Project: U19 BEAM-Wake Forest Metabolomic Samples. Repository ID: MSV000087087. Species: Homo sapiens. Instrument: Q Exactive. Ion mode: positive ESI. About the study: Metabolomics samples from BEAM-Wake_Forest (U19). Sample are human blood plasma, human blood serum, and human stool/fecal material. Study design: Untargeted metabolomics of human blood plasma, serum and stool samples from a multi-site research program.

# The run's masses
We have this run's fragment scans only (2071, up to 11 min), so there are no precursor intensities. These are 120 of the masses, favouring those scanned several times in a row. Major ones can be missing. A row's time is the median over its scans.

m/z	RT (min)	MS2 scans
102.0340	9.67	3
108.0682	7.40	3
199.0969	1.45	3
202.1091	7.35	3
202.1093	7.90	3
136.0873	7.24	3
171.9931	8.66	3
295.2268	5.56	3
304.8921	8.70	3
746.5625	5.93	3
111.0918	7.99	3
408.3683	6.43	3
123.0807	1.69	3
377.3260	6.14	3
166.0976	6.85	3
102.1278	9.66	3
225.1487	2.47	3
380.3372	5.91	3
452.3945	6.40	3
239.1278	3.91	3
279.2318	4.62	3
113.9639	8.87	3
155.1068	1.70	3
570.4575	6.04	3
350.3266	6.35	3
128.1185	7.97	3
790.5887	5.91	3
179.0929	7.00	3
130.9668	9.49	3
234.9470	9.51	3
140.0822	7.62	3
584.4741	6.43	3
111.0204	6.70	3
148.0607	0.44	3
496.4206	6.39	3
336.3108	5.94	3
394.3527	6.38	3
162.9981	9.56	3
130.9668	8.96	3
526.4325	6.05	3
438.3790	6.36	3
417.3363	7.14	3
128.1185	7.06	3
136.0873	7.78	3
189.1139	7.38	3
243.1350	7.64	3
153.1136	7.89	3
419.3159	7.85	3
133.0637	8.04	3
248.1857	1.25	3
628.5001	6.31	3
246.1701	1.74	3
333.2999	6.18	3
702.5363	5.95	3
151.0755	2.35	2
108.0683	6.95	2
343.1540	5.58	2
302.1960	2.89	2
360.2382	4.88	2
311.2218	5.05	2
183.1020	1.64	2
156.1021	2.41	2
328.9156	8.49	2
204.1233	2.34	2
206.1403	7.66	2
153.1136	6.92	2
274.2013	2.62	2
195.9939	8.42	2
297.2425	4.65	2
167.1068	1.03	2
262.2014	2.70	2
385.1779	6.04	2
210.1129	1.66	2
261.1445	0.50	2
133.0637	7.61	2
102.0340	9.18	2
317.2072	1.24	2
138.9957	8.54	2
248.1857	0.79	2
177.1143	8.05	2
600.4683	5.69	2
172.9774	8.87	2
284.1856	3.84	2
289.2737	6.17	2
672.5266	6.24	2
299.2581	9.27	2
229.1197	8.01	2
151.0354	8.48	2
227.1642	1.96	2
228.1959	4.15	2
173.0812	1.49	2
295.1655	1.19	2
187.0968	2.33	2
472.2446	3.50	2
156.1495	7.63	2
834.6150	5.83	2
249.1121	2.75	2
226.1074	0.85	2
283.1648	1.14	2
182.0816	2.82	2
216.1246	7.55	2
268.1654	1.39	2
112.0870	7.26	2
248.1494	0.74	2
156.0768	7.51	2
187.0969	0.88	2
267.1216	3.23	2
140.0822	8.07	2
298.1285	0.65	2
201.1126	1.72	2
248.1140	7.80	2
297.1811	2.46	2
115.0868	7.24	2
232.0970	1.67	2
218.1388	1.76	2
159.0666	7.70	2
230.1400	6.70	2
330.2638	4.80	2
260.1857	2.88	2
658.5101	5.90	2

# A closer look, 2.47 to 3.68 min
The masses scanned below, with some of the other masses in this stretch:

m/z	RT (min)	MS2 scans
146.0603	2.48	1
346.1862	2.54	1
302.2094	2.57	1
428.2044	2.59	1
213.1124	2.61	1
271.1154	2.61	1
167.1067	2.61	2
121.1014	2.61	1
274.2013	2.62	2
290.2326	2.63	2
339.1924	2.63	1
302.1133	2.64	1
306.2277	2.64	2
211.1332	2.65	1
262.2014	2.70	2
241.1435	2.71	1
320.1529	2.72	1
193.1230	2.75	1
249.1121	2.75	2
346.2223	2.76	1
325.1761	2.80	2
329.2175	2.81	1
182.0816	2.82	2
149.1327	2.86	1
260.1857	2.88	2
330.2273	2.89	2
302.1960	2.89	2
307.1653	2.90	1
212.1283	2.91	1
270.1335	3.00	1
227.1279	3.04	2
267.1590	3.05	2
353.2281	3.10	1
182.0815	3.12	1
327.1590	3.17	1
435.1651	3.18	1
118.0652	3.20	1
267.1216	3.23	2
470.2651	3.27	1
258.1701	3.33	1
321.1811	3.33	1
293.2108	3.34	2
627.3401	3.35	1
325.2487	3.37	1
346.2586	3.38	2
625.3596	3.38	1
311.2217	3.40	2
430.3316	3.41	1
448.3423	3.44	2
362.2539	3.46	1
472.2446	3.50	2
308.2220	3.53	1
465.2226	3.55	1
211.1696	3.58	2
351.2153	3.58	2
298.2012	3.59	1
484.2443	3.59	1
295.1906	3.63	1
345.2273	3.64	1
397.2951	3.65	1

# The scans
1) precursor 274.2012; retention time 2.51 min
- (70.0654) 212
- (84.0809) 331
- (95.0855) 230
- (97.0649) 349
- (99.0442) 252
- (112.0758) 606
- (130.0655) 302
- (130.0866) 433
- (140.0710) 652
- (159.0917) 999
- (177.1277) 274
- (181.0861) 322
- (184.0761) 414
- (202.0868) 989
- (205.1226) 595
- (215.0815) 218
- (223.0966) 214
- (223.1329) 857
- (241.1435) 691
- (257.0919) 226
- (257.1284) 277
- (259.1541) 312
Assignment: Low-mass fragments fit 159.0917 C10H11N2+, 130.0866 C6H12NO2+, 112.0758 C6H10NO+, 99.0442 C5H7O2+, 97.0649 C6H9O+, 95.0855 C7H11+, 84.0809 C5H10N+, 70.0654 C4H8N+. Commonly read as 159.0917 (tryptophan immonium), 84.0809 (lysine or pipecolate immonium), 70.0654 (proline immonium), though other structures fit.

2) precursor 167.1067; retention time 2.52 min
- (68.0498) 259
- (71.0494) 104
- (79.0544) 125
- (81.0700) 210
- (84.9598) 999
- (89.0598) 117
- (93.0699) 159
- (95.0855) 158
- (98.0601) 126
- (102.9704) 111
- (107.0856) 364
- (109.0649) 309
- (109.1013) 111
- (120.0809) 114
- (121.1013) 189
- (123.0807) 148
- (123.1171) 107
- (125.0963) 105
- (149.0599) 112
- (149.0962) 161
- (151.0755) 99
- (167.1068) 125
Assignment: Neutral losses: H2O to 149.0962, CH2O2 to 121.1013, C2H4O2 to 107.0856, C6H6 to 89.0598. Low-mass fragments fit 149.0962 C10H13O+, 125.0963 C8H13O+, 123.1171 C9H15+, 123.0807 C8H11O+, 121.1013 C9H13+, 120.0809 C8H10N+, 109.1013 C8H13+, 109.0649 C7H9O+, 107.0856 C8H11+, 98.0601 C5H8NO+, 95.0855 C7H11+, 93.0699 C7H9+, 89.0598 C4H9O2+, 81.0700 C6H9+, 79.0544 C6H7+, 71.0494 C4H7O+.

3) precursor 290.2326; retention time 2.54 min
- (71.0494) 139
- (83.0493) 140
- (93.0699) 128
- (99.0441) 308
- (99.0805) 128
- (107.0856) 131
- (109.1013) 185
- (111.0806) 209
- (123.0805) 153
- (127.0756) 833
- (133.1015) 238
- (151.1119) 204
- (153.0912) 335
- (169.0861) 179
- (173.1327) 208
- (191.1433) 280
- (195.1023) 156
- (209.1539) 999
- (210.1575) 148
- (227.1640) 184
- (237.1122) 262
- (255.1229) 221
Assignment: Tentative composition C15H32NO4+.
Peaks:
  227.1640 C13H23O3+
  209.1539 C13H21O2+
  191.1433 C13H19O+
  173.1327 C13H17+
  153.0912 C9H13O2+
  151.1119 C10H15O+
  133.1015 C10H13+
  127.0756 C7H11O2+
  123.0805 C8H11O+
  111.0806 C7H11O+
  109.1013 C8H13+
  107.0856 C8H11+
  99.0805 C6H11O+ loss of C9H21NO3
  99.0441 C5H7O2+
  93.0699 C7H9+
  83.0493 C5H7O+
  71.0494 C4H7O+

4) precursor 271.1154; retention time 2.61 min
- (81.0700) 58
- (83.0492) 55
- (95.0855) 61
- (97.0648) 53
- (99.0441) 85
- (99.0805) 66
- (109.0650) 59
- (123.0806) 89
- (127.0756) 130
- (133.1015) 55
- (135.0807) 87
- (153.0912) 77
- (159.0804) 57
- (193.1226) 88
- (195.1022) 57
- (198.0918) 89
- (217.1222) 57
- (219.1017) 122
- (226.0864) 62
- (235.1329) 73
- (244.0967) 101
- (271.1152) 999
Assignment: Tentative composition C11H20NaO6+. A better scan would help confirm this.
Peaks:
  271.1152 C11H20NaO6+ (precursor)
  195.1022 C11H15O3+
  153.0912 C9H13O2+
  135.0807 C9H11O+
  133.1015 C10H13+
  127.0756 C7H11O2+ loss of C4H9NaO4
  123.0806 C8H11O+
  109.0650 C7H9O+
  99.0805 C6H11O+ loss of C5H9NaO5
  99.0441 C5H7O2+ loss of C6H13NaO4
  97.0648 C6H9O+ loss of C5H11NaO5
  95.0855 C7H11+ loss of C4H9NaO6
  83.0492 C5H7O+ loss of C6H13NaO5
  81.0700 C6H9+ loss of C5H11NaO6

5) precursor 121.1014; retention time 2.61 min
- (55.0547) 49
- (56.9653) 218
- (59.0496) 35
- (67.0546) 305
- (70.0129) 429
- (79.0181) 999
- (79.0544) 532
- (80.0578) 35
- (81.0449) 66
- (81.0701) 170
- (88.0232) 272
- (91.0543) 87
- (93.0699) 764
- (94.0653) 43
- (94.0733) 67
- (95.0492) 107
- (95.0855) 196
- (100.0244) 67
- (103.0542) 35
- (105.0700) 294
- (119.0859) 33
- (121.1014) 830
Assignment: The ion is C9H13+.
Peaks:
  121.1014 C9H13+ (precursor)
  105.0700 C8H9+ loss of CH4
  95.0855 C7H11+ loss of C2H2
  93.0699 C7H9+ loss of C2H4
  91.0543 C7H7+ loss of C2H6
  81.0701 C6H9+ loss of C3H4
  79.0544 C6H7+ loss of C3H6
  67.0546 C5H7+ loss of C4H6
  55.0547 C4H7+ loss of C5H6

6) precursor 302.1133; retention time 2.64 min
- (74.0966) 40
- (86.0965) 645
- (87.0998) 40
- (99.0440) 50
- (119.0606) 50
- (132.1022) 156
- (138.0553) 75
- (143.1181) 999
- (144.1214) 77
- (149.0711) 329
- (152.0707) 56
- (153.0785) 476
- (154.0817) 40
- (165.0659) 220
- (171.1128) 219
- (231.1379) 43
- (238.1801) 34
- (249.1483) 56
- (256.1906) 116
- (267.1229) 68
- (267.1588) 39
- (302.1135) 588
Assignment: Tentative formulas, best first: C15H16N3O4+ 0.58. Top candidate: [M+H]+ of C15H15N3O4. If C15H16N3O4+: assigned ions: 165.0659 C8H9N2O2+, 152.0707 C8H10NO2+, 149.0711 C8H9N2O+, 138.0553 C7H8NO2+, 119.0606 C7H7N2+, 99.0440 C5H7O2+.

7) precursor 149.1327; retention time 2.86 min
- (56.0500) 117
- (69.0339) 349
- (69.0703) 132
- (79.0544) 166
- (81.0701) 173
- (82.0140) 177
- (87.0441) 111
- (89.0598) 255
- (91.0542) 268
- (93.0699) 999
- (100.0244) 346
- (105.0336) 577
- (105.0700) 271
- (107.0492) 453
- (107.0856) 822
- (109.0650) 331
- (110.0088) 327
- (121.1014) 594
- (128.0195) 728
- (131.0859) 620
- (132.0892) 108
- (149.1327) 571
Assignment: The ion is C11H17+.

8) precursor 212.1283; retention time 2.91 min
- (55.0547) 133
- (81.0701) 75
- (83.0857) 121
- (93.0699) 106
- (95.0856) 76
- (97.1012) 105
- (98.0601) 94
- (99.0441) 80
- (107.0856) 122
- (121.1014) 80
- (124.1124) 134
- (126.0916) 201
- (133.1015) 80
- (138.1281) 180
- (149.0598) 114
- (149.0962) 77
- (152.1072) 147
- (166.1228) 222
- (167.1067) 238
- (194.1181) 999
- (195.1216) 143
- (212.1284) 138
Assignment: Likely formula C11H17NO3 ([M+H]+, ion C11H18NO3+).
Peaks:
  212.1284 C11H18NO3+ (precursor)
  194.1181 C11H16NO2+ loss of H2O
  167.1067 C10H15O2+ loss of CH3NO
  166.1228 C10H16NO+ loss of CH2O2
  152.1072 C9H14NO+ loss of C2H4O2
  149.0962 C10H13O+ loss of CH5NO2
  149.0598 C9H9O2+
  138.1281 C9H16N+ loss of C2H2O3
  133.1015 C10H13+ loss of CH5NO3
  126.0916 C7H12NO+ loss of C4H6O2
  124.1124 C8H14N+ loss of C3H4O3
  121.1014 C9H13+ loss of C2H5NO3
  107.0856 C8H11+ loss of C3H7NO3
  99.0441 C5H7O2+ loss of C6H11NO
  98.0601 C5H8NO+ loss of C6H10O2
  97.1012 C7H13+ loss of C4H5NO3
  95.0856 C7H11+ loss of C4H7NO3
  93.0699 C7H9+ loss of C4H9NO3
  83.0857 C6H11+ loss of C5H7NO3
  81.0701 C6H9+ loss of C5H9NO3
  55.0547 C4H7+ loss of C7H11NO3

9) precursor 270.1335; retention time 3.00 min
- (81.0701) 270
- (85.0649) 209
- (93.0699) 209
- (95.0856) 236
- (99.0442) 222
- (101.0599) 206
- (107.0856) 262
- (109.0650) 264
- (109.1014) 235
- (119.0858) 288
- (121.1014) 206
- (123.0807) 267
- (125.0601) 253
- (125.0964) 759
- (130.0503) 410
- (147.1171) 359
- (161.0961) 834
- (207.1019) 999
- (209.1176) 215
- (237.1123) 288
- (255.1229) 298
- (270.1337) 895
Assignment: Tentative composition C13H20NO5+.
Peaks:
  270.1337 C13H20NO5+ (precursor)
  209.1176 C12H17O3+ loss of CH3NO2
  207.1019 C12H15O3+ loss of CH5NO2
  161.0961 C11H13O+ loss of C2H7NO4
  147.1171 C11H15+ loss of C2H5NO5
  125.0964 C8H13O+ loss of C5H7NO4
  125.0601 C7H9O2+ loss of C6H11NO3
  123.0807 C8H11O+ loss of C5H9NO4
  121.1014 C9H13+ loss of C4H7NO5
  119.0858 C9H11+ loss of C4H9NO5
  109.1014 C8H13+ loss of C5H7NO5
  109.0650 C7H9O+ loss of C6H11NO4
  107.0856 C8H11+ loss of C5H9NO5
  101.0599 C5H9O2+ loss of C8H11NO3
  99.0442 C5H7O2+ loss of C8H13NO3
  95.0856 C7H11+ loss of C6H9NO5
  93.0699 C7H9+ loss of C6H11NO5
  85.0649 C5H9O+ loss of C8H11NO4
  81.0701 C6H9+ loss of C7H11NO5

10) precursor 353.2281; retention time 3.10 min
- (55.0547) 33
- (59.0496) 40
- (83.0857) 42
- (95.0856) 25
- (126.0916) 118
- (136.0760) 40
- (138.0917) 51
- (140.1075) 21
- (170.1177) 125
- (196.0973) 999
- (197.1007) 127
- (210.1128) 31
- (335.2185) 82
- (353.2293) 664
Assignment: Tentative composition C15H33N2O7+. This ion alone may not settle the call.

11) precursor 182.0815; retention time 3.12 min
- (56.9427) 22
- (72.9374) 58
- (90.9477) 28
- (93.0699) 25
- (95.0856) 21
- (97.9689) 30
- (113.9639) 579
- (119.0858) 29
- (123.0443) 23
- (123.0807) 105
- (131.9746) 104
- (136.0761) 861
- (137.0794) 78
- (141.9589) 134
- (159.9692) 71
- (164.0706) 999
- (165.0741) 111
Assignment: Likely formula C9H11NO3 ([M+H]+, ion C9H12NO3+).
Peaks:
  164.0706 C9H10NO2+ loss of H2O
  136.0761 C8H10NO+ loss of CH2O2
  123.0807 C8H11O+ loss of CHNO2

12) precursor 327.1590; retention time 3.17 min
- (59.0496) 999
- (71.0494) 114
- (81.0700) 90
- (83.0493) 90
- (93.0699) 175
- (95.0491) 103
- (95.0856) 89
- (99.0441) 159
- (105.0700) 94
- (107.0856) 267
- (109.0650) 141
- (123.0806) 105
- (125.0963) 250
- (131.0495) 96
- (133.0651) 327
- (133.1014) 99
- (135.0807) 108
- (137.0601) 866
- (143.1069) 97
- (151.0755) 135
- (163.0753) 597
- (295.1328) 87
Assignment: The ion is C20H23O4+.
Peaks:
  295.1328 C19H19O3+ loss of CH4O
  163.0753 C10H11O2+ loss of C10H12O2
  151.0755 C9H11O2+ loss of C11H12O2
  143.1069 C8H15O2+ loss of C12H8O2
  137.0601 C8H9O2+ loss of C12H14O2
  135.0807 C9H11O+ loss of C11H12O3
  133.1014 C10H13+ loss of C10H10O4
  133.0651 C9H9O+ loss of C11H14O3
  131.0495 C9H7O+ loss of C11H16O3
  125.0963 C8H13O+
  123.0806 C8H11O+
  109.0650 C7H9O+
  107.0856 C8H11+
  105.0700 C8H9+
  99.0441 C5H7O2+
  95.0856 C7H11+
  95.0491 C6H7O+
  93.0699 C7H9+
  83.0493 C5H7O+
  81.0700 C6H9+
  71.0494 C4H7O+
  59.0496 C3H7O+

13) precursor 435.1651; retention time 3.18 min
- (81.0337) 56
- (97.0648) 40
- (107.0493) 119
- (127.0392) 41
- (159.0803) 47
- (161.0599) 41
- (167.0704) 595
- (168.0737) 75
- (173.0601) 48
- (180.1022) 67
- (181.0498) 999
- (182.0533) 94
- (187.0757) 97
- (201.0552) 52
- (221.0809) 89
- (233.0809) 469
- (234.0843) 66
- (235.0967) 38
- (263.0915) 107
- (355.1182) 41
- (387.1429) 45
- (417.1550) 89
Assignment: Likely formula C22H26O9 ([M+H]+, ion C22H27O9+).
Peaks:
  417.1550 C22H25O8+ loss of H2O
  355.1182 C20H19O6+
  263.0915 C14H15O5+ loss of C8H12O4
  233.0809 C13H13O4+
  221.0809 C12H13O4+
  201.0552 C12H9O3+
  187.0757 C12H11O2+
  181.0498 C9H9O4+
  173.0601 C11H9O2+
  167.0704 C9H11O3+
  161.0599 C10H9O2+
  159.0803 C11H11O+
  127.0392 C6H7O3+
  107.0493 C7H7O+
  81.0337 C5H5O+
Candidates for C22H26O9 [M+H]+, with the chance of each:
  Ciwujiatone, COc1cc(C(=O)C2COC(c3cc(OC)c(O)c(OC)c3)C2CO)cc(OC)c1O, p=0.45
  COc1cc(C2OCC3C2COC3(O)c2cc(OC)c(O)c(OC)c2)cc(OC)c1O (in silico), p=0.03
  something else, p=0.52

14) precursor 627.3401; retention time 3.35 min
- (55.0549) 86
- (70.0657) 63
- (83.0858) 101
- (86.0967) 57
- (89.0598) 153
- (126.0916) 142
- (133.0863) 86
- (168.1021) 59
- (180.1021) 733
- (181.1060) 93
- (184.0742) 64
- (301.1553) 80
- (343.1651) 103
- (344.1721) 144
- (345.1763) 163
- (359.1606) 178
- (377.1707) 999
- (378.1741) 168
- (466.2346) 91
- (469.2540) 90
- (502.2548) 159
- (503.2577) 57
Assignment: Likely formula C33H46N4O8 ([M+H]+, ion C33H47N4O8+). Class: Tetrapyrroles and derivatives.
Peaks:
  502.2548 C26H36N3O7+ loss of C7H11NO
  469.2540 C23H37N2O8+ loss of C10H10N2
  466.2346 C26H32N3O5+ loss of C7H15NO3
  377.1707 C19H25N2O6+
  359.1606 C19H23N2O5+
  345.1763 C14H25N4O6+
  343.1651 C19H23N2O4+
  301.1553 C17H21N2O3+
  180.1021 C10H14NO2+
  168.1021 C9H14NO2+
  126.0916 C7H12NO+
  86.0967 C5H12N+
  83.0858 C6H11+
  70.0657 C4H8N+
  55.0549 C4H7+

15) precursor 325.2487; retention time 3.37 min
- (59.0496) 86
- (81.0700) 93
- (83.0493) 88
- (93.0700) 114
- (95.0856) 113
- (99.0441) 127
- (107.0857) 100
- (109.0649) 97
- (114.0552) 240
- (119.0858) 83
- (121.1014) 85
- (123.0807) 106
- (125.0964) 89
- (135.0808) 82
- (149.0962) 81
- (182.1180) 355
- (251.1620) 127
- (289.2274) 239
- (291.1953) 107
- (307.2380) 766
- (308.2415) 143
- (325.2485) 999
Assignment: The ion is C18H33N2O3+.
Peaks:
  325.2485 C18H33N2O3+ (precursor)
  307.2380 C18H31N2O2+ loss of H2O
  289.2274 C18H29N2O+ loss of 2 H2O
  182.1180 C10H16NO2+ loss of C8H17NO
  149.0962 C10H13O+ loss of C8H20N2O2
  135.0808 C9H11O+ loss of C9H22N2O2
  125.0964 C8H13O+
  123.0807 C8H11O+
  121.1014 C9H13+
  119.0858 C9H11+
  114.0552 C5H8NO2+
  109.0649 C7H9O+
  107.0857 C8H11+
  99.0441 C5H7O2+
  95.0856 C7H11+
  93.0700 C7H9+
  83.0493 C5H7O+
  81.0700 C6H9+
  59.0496 C3H7O+

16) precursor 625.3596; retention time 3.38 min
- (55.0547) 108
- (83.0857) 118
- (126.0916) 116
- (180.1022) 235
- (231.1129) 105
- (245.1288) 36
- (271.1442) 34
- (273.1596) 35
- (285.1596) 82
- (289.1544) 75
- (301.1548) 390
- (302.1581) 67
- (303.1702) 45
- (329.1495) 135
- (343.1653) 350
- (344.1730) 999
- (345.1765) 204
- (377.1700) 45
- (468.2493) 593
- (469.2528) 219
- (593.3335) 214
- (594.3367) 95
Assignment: Likely formula C34H48N4O7 ([M+H]+, ion C34H49N4O7+). Class: Tetrapyrroles and derivatives.
Peaks:
  593.3335 C33H45N4O6+ loss of CH4O
  468.2493 C26H34N3O5+ loss of C8H15NO2
  377.1700 C19H25N2O6+
  344.1730 C19H24N2O4+•
  343.1653 C19H23N2O4+
  329.1495 C18H21N2O4+
  303.1702 C17H23N2O3+
  301.1548 C17H21N2O3+
  289.1544 C16H21N2O3+
  285.1596 C17H21N2O2+
  231.1129 C13H15N2O2+
  180.1022 C10H14NO2+
  126.0916 C7H12NO+
  83.0857 C6H11+
  55.0547 C4H7+

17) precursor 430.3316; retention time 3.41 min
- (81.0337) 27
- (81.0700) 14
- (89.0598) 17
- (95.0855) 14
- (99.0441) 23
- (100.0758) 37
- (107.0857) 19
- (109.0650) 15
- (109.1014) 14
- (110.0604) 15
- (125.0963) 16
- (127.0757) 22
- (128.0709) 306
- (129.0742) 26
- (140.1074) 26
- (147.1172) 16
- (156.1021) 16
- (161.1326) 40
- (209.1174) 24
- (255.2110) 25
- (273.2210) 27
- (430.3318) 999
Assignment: The ion is C27H44NO3+.
Peaks:
  430.3318 C27H44NO3+ (precursor)
  273.2210 C19H29O+ loss of C8H15NO2
  255.2110 C19H27+ loss of C8H17NO3
  209.1174 C12H17O3+
  161.1326 C12H17+
  156.1021 C8H14NO2+
  147.1172 C11H15+
  140.1074 C8H14NO+
  128.0709 C6H10NO2+
  127.0757 C7H11O2+
  125.0963 C8H13O+
  110.0604 C6H8NO+
  109.1014 C8H13+
  109.0650 C7H9O+
  107.0857 C8H11+
  100.0758 C5H10NO+
  99.0441 C5H7O2+
  95.0855 C7H11+
  81.0700 C6H9+
  81.0337 C5H5O+

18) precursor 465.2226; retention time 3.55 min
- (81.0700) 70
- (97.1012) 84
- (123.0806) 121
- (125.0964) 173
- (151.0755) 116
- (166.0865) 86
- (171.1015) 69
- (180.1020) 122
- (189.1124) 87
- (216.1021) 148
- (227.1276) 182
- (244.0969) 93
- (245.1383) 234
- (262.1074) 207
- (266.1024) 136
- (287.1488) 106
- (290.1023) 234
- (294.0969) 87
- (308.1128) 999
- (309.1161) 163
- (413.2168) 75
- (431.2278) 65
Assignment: Tentative formulas, best first: C23H33N2O8+ 0.11. Low-mass fragments fit 171.1015 C9H15O3+, 125.0964 C8H13O+, 123.0806 C8H11O+, 97.1012 C7H13+, 81.0700 C6H9+.

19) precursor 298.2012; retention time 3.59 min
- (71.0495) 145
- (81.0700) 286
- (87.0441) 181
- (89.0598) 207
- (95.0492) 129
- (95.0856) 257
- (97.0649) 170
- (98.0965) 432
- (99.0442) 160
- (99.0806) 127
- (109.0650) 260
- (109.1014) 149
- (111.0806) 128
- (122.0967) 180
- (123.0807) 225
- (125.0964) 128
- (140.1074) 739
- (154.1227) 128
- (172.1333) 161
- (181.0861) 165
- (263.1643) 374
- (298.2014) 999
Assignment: The ion is C16H28NO4+.
Peaks:
  298.2014 C16H28NO4+ (precursor)
  263.1643 C16H23O3+ loss of H2O + NH3
  181.0861 C10H13O3+ loss of C6H15NO
  172.1333 C9H18NO2+ loss of C7H10O2
  154.1227 C9H16NO+ loss of C7H12O3
  125.0964 C8H13O+ loss of C8H15NO3
  123.0807 C8H11O+ loss of C8H17NO3
  111.0806 C7H11O+ loss of C9H17NO3
  109.1014 C8H13+ loss of C8H15NO4
  109.0650 C7H9O+ loss of C9H19NO3
  99.0806 C6H11O+ loss of C10H17NO3
  99.0442 C5H7O2+ loss of C11H21NO2
  97.0649 C6H9O+
  95.0856 C7H11+
  95.0492 C6H7O+
  87.0441 C4H7O2+
  81.0700 C6H9+
  71.0495 C4H7O+

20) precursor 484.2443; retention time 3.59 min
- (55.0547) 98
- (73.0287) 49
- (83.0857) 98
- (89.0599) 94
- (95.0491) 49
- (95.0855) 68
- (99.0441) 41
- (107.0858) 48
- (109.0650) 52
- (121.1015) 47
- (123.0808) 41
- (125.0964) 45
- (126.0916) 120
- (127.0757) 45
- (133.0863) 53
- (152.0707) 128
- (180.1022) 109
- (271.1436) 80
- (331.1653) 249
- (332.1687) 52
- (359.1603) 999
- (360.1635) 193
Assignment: The ion is C26H34N3O6+.
Peaks:
  359.1603 C19H23N2O5+ loss of C7H11NO
  331.1653 C18H23N2O4+ loss of C8H11NO2
  271.1436 C16H19N2O2+
  180.1022 C10H14NO2+
  152.0707 C8H10NO2+
  127.0757 C7H11O2+
  126.0916 C7H12NO+
  125.0964 C8H13O+
  123.0808 C8H11O+
  121.1015 C9H13+
  109.0650 C7H9O+
  107.0858 C8H11+
  99.0441 C5H7O2+
  95.0855 C7H11+
  95.0491 C6H7O+
  83.0857 C6H11+
  73.0287 C3H5O2+
  55.0547 C4H7+

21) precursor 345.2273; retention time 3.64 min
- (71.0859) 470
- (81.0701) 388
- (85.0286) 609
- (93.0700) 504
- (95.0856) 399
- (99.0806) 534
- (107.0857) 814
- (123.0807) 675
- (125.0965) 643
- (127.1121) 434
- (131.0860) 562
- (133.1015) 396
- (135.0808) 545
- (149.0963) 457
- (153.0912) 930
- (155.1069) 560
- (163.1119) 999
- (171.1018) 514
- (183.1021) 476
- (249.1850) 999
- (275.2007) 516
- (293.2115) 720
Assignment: Tentative composition C18H33O6+.
Peaks:
  249.1850 C16H25O2+
  183.1021 C10H15O3+ loss of C8H18O3
  171.1018 C9H15O3+ loss of C9H18O3
  163.1119 C11H15O+
  155.1069 C9H15O2+ loss of C9H18O4
  153.0912 C9H13O2+ loss of C9H20O4
  149.0963 C10H13O+
  135.0808 C9H11O+
  133.1015 C10H13+
  131.0860 C10H11+
  127.1121 C8H15O+
  125.0965 C8H13O+
  123.0807 C8H11O+
  107.0857 C8H11+
  99.0806 C6H11O+
  95.0856 C7H11+
  93.0700 C7H9+
  85.0286 C4H5O2+
  81.0701 C6H9+
  71.0859 C5H11+

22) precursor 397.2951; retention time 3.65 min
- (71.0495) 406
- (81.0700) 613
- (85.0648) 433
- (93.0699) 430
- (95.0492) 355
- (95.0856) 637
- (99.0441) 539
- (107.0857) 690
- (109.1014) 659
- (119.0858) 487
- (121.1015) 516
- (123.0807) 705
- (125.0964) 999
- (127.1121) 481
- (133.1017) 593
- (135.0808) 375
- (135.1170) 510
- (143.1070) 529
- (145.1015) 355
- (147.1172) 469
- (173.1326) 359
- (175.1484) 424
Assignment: Likely formula C23H40O5 ([M+H]+, ion C23H41O5+). A better scan would help confirm this.
Peaks:
  175.1484 C13H19+
  173.1326 C13H17+
  147.1172 C11H15+
  145.1015 C11H13+
  143.1070 C8H15O2+
  135.1170 C10H15+
  135.0808 C9H11O+
  133.1017 C10H13+
  127.1121 C8H15O+
  125.0964 C8H13O+
  123.0807 C8H11O+
  121.1015 C9H13+
  119.0858 C9H11+
  109.1014 C8H13+
  107.0857 C8H11+
  99.0441 C5H7O2+
  95.0856 C7H11+
  95.0492 C6H7O+
  93.0699 C7H9+
  85.0648 C5H9O+
  81.0700 C6H9+
  71.0495 C4H7O+

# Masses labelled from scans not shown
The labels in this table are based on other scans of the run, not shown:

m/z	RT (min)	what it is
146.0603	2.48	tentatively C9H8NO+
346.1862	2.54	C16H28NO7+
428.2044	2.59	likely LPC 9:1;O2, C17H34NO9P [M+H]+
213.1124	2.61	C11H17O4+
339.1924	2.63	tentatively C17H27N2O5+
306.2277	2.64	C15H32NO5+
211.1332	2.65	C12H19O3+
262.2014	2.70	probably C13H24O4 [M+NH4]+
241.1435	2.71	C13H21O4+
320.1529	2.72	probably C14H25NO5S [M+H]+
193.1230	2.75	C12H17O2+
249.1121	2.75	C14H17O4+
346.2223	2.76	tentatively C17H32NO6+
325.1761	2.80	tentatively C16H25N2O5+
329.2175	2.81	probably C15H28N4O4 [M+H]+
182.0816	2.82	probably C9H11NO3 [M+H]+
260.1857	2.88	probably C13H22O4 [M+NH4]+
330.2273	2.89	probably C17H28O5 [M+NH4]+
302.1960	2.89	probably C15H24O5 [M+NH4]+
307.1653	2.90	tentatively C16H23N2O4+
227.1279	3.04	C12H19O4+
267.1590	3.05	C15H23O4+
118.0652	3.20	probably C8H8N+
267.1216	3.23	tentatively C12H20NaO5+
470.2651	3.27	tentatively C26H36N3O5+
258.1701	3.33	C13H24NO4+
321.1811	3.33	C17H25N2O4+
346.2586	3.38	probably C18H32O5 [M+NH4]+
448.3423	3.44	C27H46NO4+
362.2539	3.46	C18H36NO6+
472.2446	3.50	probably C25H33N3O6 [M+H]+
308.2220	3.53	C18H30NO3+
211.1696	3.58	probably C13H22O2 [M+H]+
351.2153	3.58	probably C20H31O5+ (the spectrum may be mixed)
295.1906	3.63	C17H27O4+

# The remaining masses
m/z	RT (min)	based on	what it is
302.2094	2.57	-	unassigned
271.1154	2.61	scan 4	tentatively C11H20NaO6+
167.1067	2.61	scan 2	unassigned
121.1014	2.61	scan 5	C9H13+
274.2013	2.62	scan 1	unassigned
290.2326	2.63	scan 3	tentatively C15H32NO4+
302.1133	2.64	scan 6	unassigned
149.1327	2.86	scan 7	probably C11H17+
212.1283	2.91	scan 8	probably C11H17NO3 [M+H]+
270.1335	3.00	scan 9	tentatively C13H20NO5+
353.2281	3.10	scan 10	tentatively C15H33N2O7+
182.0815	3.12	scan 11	probably C9H11NO3 [M+H]+
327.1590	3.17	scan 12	C20H23O4+
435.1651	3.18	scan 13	probably C22H26O9 [M+H]+
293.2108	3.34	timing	probably [M+H-2H2O]+ of the molecule that gives 346.2586 (C18H32O5)
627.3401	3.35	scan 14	probably C33H46N4O8 [M+H]+
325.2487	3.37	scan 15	C18H33N2O3+
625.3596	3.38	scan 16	probably C34H48N4O7 [M+H]+
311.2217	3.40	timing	probably [M+H-H2O]+ of the molecule that gives 346.2586 (C18H32O5)
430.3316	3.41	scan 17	C27H44NO3+
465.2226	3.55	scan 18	unassigned
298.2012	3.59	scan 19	C16H28NO4+
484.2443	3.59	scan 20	C26H34N3O6+
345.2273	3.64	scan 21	tentatively C18H33O6+
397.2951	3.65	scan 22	probably C23H40O5 [M+H]+

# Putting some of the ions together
- At 3.38 min, 3 masses probably come from one molecule, C18H32O5: 346.2586 [M+NH4]+, 311.2217 [M+H-H2O]+ and 293.2108 [M+H-2H2O]+.